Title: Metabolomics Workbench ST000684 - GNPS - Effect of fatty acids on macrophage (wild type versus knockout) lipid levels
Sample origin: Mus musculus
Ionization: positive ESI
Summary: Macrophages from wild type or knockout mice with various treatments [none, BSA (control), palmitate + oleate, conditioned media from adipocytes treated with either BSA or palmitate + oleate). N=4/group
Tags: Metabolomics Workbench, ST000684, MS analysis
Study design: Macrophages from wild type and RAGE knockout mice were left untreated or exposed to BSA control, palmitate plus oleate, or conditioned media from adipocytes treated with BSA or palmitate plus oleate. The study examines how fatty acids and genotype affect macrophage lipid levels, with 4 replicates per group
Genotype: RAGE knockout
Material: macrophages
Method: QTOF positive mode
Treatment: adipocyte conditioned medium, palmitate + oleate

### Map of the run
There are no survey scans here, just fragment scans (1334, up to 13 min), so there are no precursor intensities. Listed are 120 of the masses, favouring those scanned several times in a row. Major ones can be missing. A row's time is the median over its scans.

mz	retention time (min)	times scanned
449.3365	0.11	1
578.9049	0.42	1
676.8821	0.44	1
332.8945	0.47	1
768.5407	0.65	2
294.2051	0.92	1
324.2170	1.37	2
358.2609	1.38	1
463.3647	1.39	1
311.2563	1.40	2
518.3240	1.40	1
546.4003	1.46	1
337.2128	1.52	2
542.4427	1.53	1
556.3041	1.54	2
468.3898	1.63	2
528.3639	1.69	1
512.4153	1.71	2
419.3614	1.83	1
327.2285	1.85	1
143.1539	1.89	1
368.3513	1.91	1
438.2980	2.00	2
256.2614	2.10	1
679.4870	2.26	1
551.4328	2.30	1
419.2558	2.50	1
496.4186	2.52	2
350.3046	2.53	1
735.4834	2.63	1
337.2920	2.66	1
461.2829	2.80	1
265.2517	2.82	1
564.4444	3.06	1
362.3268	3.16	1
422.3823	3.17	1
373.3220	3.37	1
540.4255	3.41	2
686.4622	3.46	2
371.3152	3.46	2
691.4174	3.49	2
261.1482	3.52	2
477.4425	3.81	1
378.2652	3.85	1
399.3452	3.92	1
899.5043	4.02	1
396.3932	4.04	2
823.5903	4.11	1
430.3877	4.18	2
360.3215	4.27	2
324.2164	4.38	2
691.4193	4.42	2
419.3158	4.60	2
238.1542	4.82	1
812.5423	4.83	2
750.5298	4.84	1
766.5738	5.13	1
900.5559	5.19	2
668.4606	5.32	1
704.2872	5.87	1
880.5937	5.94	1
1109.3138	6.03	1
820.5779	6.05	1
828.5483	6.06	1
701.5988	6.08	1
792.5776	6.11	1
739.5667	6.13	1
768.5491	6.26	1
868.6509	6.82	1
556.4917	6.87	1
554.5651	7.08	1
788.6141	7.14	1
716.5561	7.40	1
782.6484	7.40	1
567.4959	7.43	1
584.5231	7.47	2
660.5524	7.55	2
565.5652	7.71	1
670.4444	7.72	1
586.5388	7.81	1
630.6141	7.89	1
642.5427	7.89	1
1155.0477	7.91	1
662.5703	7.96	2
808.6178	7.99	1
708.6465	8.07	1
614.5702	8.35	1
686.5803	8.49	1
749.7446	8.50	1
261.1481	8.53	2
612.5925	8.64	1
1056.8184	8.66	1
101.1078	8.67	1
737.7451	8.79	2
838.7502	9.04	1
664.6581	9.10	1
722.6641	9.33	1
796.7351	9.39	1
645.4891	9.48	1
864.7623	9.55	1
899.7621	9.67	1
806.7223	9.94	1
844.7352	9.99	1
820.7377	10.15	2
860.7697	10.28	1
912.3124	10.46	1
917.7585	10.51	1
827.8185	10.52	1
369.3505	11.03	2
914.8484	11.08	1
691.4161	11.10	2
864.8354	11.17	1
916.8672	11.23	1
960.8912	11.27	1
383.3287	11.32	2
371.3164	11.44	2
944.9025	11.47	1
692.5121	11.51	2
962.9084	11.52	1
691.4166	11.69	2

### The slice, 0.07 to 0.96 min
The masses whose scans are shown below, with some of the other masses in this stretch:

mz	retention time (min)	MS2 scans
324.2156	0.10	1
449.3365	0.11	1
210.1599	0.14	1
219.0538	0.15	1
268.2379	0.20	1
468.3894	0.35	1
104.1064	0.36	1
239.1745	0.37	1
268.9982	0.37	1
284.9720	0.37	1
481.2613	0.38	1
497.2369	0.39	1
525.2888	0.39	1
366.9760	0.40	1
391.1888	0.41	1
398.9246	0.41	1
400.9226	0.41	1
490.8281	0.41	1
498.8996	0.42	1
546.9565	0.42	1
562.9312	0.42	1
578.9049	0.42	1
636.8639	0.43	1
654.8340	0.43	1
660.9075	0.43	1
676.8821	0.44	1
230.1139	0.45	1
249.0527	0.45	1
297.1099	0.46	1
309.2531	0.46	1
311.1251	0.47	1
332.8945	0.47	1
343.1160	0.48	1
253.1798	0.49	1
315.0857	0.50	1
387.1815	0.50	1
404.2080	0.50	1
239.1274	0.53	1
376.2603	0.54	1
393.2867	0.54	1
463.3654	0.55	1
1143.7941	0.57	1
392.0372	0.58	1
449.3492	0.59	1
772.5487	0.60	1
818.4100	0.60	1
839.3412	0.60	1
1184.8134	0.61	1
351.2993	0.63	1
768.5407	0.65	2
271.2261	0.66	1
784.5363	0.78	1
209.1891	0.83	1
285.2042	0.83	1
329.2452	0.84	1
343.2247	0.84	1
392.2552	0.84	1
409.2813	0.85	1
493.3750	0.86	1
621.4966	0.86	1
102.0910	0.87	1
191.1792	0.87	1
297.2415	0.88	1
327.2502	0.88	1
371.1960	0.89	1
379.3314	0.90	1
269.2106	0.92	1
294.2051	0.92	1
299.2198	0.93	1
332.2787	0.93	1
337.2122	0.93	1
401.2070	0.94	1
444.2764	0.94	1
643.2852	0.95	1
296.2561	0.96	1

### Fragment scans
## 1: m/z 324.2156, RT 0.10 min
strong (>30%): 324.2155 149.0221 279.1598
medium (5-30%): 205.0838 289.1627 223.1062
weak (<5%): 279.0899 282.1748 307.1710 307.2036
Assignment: The ion is C18H30NO4+. A better scan would help confirm this. Confidence 0.96.

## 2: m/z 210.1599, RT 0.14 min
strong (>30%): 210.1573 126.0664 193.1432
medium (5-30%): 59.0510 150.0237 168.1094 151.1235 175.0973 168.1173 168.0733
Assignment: Low-mass fragments fit 151.1235 C9H15N2+.

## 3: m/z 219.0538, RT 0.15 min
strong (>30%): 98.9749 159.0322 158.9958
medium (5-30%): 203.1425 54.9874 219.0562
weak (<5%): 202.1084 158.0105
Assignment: Reads as metal adduct ion. Confidence 0.60.

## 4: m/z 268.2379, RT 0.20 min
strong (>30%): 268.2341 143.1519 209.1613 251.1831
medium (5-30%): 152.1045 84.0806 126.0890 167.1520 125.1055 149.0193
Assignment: Low-mass fragments fit 84.0806 C5H10N+. Commonly read as 84.0806 (lysine or pipecolate immonium), though other structures fit.

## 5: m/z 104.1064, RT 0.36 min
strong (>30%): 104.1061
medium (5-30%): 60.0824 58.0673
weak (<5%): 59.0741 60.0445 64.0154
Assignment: Ion formula probably C5H14NO+. A better scan would help confirm this.

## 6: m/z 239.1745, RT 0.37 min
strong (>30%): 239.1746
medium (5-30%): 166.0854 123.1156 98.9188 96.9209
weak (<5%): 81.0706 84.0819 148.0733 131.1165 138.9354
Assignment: The ion is C13H23N2O2+. A better scan would help confirm this. Confidence 0.96.
Chance of each structure:
- 1-(2,2,6,6-tetramethylpiperidin-4-yl)pyrrolidine-2,5-dione, CC1(C)CC(N2C(=O)CCC2=O)CC(C)(C)N1 as [M+H]+ (27%)
- 1-(2,2,6,6-tetramethylpiperidin-4-yl)pyrrolidine-2,4-dione, CC1(C)CC(N2CC(=O)CC2=O)CC(C)(C)N1 as [M+H]+ (8%)
- 3-(2,2,6,6-tetramethylpiperidin-4-yl)pyrrolidine-2,5-dione, CC1(C)CC(C2CC(=O)NC2=O)CC(C)(C)N1 as [M+H]+ (7%)
- CC1(C)CC(NC(=O)CCC(=O)O)CC(C)(C)N1 as [M+H-H2O]+ (3%)
- something else (55%)

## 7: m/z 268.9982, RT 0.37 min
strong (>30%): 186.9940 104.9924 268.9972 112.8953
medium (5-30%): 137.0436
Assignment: Probably not a sample metabolite as such: salt cluster ion, C6H9O6Na4+. Confidence 0.97.

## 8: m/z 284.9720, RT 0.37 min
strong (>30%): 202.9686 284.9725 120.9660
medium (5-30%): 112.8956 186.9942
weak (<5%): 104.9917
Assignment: Reads as inorganic or metal-containing ion. Confidence 0.80.

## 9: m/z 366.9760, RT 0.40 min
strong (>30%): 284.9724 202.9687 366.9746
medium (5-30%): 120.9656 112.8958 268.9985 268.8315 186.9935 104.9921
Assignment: Reads as inorganic or metal-containing ion. Confidence 0.80.

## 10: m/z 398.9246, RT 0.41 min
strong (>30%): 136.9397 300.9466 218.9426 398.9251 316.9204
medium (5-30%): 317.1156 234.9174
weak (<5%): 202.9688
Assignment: Reads as inorganic or metal-containing ion. Confidence 0.80.

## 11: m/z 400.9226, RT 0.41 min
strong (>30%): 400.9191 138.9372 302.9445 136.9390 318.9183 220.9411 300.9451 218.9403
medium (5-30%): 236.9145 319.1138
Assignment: Reads as inorganic or metal-containing ion. Confidence 0.80.

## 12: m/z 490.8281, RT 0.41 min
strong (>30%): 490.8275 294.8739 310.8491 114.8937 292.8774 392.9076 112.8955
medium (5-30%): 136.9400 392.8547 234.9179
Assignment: Reads as inorganic or metal-containing ion. Confidence 0.80.

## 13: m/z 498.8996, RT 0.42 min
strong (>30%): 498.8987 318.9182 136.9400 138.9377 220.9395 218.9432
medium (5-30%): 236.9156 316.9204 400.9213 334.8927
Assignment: Reads as salt cluster ion. Confidence 0.80.

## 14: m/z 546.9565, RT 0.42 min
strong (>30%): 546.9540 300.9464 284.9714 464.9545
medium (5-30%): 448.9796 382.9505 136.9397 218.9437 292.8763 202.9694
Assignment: Reads as inorganic or metal-containing ion. Confidence 0.80.

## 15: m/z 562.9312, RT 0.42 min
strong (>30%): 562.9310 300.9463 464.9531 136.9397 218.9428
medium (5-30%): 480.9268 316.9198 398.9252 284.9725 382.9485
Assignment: Reads as inorganic or metal-containing ion. Confidence 0.80.

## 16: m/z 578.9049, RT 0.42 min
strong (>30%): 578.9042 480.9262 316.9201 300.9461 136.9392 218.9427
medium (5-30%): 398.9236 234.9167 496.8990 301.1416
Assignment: Reads as inorganic or metal-containing ion. Confidence 0.80.

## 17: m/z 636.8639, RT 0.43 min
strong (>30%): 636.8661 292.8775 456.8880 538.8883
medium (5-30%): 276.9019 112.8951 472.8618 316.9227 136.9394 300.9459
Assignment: Reads as inorganic or metal-containing ion. Confidence 0.80.

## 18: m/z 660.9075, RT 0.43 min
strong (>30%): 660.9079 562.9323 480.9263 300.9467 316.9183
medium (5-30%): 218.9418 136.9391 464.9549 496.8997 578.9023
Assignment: Reads as inorganic or metal-containing ion. Confidence 0.80.

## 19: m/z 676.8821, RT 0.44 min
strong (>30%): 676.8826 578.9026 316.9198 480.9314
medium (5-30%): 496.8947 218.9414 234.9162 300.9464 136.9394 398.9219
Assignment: Reads as inorganic or metal-containing ion. Confidence 0.80.

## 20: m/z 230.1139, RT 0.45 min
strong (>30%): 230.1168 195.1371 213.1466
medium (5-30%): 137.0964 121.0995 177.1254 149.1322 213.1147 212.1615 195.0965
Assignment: Low-mass fragments fit 149.1322 C11H17+, 137.0964 C9H13O+.

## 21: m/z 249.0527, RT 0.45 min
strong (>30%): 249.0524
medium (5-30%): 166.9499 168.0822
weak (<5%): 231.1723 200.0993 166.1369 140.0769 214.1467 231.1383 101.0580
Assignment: Not annotated.

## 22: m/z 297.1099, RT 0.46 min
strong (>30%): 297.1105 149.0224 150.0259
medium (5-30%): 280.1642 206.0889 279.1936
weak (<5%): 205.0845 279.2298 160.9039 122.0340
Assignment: Peaks explained: 205.0845 C12H13O3+, 149.0224 C8H5O3+. Ion formula probably C18H17O4+.

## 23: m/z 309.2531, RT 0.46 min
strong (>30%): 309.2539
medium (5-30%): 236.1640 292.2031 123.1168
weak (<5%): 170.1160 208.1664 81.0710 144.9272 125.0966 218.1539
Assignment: C18H33N2O2+; most likely C18H32N2O2 as [M+H]+. No structure assigned. A better scan would help confirm this. Confidence 0.89.

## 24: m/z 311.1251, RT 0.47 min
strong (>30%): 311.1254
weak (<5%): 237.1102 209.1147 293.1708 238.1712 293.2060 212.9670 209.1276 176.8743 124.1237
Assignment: Ion formula probably C19H19O4+. This spectrum alone may not be enough to confirm it.

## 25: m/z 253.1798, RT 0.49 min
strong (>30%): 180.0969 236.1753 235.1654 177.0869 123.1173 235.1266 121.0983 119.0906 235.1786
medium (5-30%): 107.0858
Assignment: Low-mass fragments fit 123.1173 C9H15+, 107.0858 C8H11+.

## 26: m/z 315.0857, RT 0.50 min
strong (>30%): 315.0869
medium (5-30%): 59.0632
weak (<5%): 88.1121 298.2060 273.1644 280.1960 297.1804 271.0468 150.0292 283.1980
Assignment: Low-mass fragments fit 88.1121 C5H14N+.

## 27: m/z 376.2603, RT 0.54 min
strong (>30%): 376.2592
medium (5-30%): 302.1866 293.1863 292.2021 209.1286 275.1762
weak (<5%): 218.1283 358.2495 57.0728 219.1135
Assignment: Tentatively CC(C)(C)C(=O)Nc1cc(NC(=O)C(C)(C)C)cc(NC(=O)C(C)(C)C)c1 (C21H33N3O3, [M+H]+). Confidence 0.70.
Chance of each structure for C21H33N3O3 [M+H]+:
- CC(C)(C)C(=O)Nc1cc(NC(=O)C(C)(C)C)cc(NC(=O)C(C)(C)C)c1 (70%)
- something else (30%)

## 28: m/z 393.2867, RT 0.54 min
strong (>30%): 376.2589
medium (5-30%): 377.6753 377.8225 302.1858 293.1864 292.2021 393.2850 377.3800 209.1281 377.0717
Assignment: Elutes with scan 27, and together they fit one molecule, C21H33N3O3, as [M+H]+ there and [M+NH4]+ here. Peaks explained: 376.2589 C21H34N3O3+, 293.1864 C16H25N2O3+, 292.2021 C16H26N3O2+, 209.1281 C11H17N2O2+. Tentatively CC(C)(C)C(=O)Nc1cc(NC(=O)C(C)(C)C)cc(NC(=O)C(C)(C)C)c1 (C21H33N3O3, [M+NH4]+). Confidence 0.62.
Chance of each structure for C21H33N3O3 [M+NH4]+:
- CC(C)(C)C(=O)Nc1cc(NC(=O)C(C)(C)C)cc(NC(=O)C(C)(C)C)c1 (62%)
- N-[3,5-bis(2-methylbutanoylamino)phenyl]-2-methylbutanamide, CCC(C)C(=O)Nc1cc(NC(=O)C(C)CC)cc(NC(=O)C(C)CC)c1 (5%)
- something else (33%)

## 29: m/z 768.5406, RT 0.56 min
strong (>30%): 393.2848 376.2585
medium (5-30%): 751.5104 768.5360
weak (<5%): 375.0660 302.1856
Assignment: C42H70N7O6+; most likely C21H33N3O3 as [2M+NH4]+. No structure assigned. This ion alone may not settle the call. Confidence 0.71.

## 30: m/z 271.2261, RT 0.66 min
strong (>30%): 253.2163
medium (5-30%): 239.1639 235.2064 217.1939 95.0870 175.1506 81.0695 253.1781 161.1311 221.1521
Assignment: The ion is C16H31O3+. A better scan would help confirm this. Confidence 0.91.

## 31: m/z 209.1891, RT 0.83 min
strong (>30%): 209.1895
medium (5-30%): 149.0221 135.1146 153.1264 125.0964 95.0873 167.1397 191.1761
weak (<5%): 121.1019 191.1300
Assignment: The ion is C14H25O+. A better scan would help confirm this.

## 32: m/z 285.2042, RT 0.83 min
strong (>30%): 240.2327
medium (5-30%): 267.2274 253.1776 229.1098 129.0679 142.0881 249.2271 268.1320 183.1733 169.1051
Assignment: Losses from the precursor: CH4O to 253.1776.

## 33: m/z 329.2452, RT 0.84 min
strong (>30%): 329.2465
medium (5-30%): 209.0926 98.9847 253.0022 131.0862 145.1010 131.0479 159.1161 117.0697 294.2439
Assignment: Ion formula probably C22H33O2+.

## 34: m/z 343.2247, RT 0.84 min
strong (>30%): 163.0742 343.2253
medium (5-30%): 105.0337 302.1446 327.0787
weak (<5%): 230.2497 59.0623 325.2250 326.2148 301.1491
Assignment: Tentatively Grindelic acid, CC1=CCC2C(C)(C)CCCC2(C)C12CCC(C)(CC(=O)O)O2 (C20H32O3, [M+Na]+). A better scan would help confirm this. Confidence 0.51.
Chance of each structure for C20H32O3 [M+Na]+:
- Grindelic acid, CC1=CCC2C(C)(C)CCCC2(C)C12CCC(C)(CC(=O)O)O2 (51%)
- something else (49%)

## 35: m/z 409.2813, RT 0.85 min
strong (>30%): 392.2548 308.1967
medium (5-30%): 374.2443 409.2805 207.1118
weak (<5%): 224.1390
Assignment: Ion formula probably C21H37N4O4+. Confidence 0.89.
Chance of each structure for C21H33N3O4 [M+NH4]+:
- CC(C)(C)C(=O)Nc1cc(NC(=O)C(C)(C)C)c(O)c(NC(=O)C(C)(C)C)c1 (in silico) (17%)
- something else (83%)

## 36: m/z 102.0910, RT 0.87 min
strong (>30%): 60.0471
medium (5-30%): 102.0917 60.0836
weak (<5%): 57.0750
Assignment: Ion formula probably C5H12NO+.

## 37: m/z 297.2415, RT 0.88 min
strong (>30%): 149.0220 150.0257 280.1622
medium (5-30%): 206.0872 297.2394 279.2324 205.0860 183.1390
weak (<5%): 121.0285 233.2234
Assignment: Ion formula probably C18H33O3+. This ion alone may not settle the call. Much of the strong signal is not assigned to this ion.

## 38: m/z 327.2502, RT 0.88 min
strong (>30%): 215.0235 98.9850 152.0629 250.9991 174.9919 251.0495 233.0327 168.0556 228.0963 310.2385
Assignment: Ion formula probably C19H35O4+. This spectrum alone may not be enough to confirm it.

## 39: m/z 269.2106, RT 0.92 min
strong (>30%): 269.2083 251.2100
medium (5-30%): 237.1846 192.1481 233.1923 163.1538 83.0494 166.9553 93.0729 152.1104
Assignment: Ion formula probably C16H29O3+.

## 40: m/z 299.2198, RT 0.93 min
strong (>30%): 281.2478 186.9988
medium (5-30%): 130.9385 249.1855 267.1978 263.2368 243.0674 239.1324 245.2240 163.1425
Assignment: Low-mass fragments fit 163.1425 C7H19N2O2+.

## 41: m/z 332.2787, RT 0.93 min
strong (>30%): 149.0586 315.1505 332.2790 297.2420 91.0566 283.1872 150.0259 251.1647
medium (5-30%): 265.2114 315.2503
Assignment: Fragment formulas: 315.2503 C18H35O4+, 297.2420 C18H33O3+. Ion formula probably C18H38NO4+.

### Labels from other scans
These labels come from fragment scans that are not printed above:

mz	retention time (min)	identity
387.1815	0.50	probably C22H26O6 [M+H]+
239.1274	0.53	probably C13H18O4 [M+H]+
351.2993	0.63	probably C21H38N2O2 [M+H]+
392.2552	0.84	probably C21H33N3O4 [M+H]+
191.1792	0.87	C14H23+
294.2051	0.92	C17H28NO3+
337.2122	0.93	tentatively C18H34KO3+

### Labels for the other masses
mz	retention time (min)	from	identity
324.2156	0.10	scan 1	probably C18H30NO4+
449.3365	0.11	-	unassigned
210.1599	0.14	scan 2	unassigned
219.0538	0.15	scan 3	probably a metal adduct ion
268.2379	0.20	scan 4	unassigned
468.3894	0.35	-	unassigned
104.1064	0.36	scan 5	tentatively C5H14NO+
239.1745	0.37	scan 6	probably C13H23N2O2+
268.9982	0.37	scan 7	probably a salt cluster ion
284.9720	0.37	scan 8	probably an inorganic or metal-containing ion
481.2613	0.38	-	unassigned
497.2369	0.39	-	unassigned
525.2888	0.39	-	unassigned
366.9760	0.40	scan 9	probably an inorganic or metal-containing ion
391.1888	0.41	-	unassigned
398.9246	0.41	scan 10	probably an inorganic or metal-containing ion
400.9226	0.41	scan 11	probably an inorganic or metal-containing ion
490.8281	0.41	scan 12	probably an inorganic or metal-containing ion
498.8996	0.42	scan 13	probably a salt cluster ion
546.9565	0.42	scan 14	probably an inorganic or metal-containing ion
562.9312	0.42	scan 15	probably an inorganic or metal-containing ion
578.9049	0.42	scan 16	probably an inorganic or metal-containing ion
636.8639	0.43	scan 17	probably an inorganic or metal-containing ion
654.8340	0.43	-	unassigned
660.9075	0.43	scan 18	probably an inorganic or metal-containing ion
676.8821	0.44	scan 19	probably an inorganic or metal-containing ion
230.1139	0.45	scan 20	unassigned
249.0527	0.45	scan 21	unassigned
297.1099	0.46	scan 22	tentatively C18H17O4+
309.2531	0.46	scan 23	probably C18H32N2O2 [M+H]+
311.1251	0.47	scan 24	tentatively C19H19O4+
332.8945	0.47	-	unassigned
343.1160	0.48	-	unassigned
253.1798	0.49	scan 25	unassigned
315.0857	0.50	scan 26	unassigned
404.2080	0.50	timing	probably [M+NH4]+ of the molecule that gives 387.1815 (C22H26O6)
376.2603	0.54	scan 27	tentatively CC(C)(C)C(=O)Nc1cc(NC(=O)C(C)(C)C)cc(NC(=O)C(C)(C)C)c1, C21H33N3O3 [M+H]+, usually a lab contaminant
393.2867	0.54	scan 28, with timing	probably [M+NH4]+ of the molecule that gives 376.2603 (C21H33N3O3), usually a lab contaminant
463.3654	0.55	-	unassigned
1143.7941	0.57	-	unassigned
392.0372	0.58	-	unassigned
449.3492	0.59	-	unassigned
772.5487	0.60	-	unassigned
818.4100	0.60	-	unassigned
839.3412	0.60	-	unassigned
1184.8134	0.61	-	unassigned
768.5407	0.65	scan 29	probably C21H33N3O3 [2M+NH4]+
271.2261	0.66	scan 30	probably C16H31O3+
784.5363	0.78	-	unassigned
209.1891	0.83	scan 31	probably C14H25O+
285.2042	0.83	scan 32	unassigned
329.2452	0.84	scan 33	tentatively C22H33O2+
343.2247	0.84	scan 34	tentatively Grindelic acid, C20H32O3 [M+Na]+
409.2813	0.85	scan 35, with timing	probably [M+NH4]+ of the molecule that gives 392.2552 (C21H33N3O4)
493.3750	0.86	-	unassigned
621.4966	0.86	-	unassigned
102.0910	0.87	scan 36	tentatively C5H12NO+
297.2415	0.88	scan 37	tentatively C18H33O3+ (the spectrum may be mixed)
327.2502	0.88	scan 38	tentatively C19H35O4+
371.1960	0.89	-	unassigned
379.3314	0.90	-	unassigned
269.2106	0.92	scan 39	tentatively C16H29O3+
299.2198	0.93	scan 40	unassigned
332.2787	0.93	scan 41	tentatively C18H38NO4+
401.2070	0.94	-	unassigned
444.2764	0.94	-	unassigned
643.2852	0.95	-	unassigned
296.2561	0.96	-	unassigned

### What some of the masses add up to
- At 0.50 min, 2 masses probably come from one molecule, C22H26O6: 387.1815 [M+H]+ and 404.2080 [M+NH4]+.
- At 0.54 min, 2 masses probably come from one molecule, tentatively CC(C)(C)C(=O)Nc1cc(NC(=O)C(C)(C)C)cc(NC(=O)C(C)(C)C)c1 (C21H33N3O3), usually a lab contaminant: 376.2603 [M+H]+ and 393.2867 [M+NH4]+.
- At 0.84 min, 2 masses probably come from one molecule, C21H33N3O4: 392.2552 [M+H]+ and 409.2813 [M+NH4]+.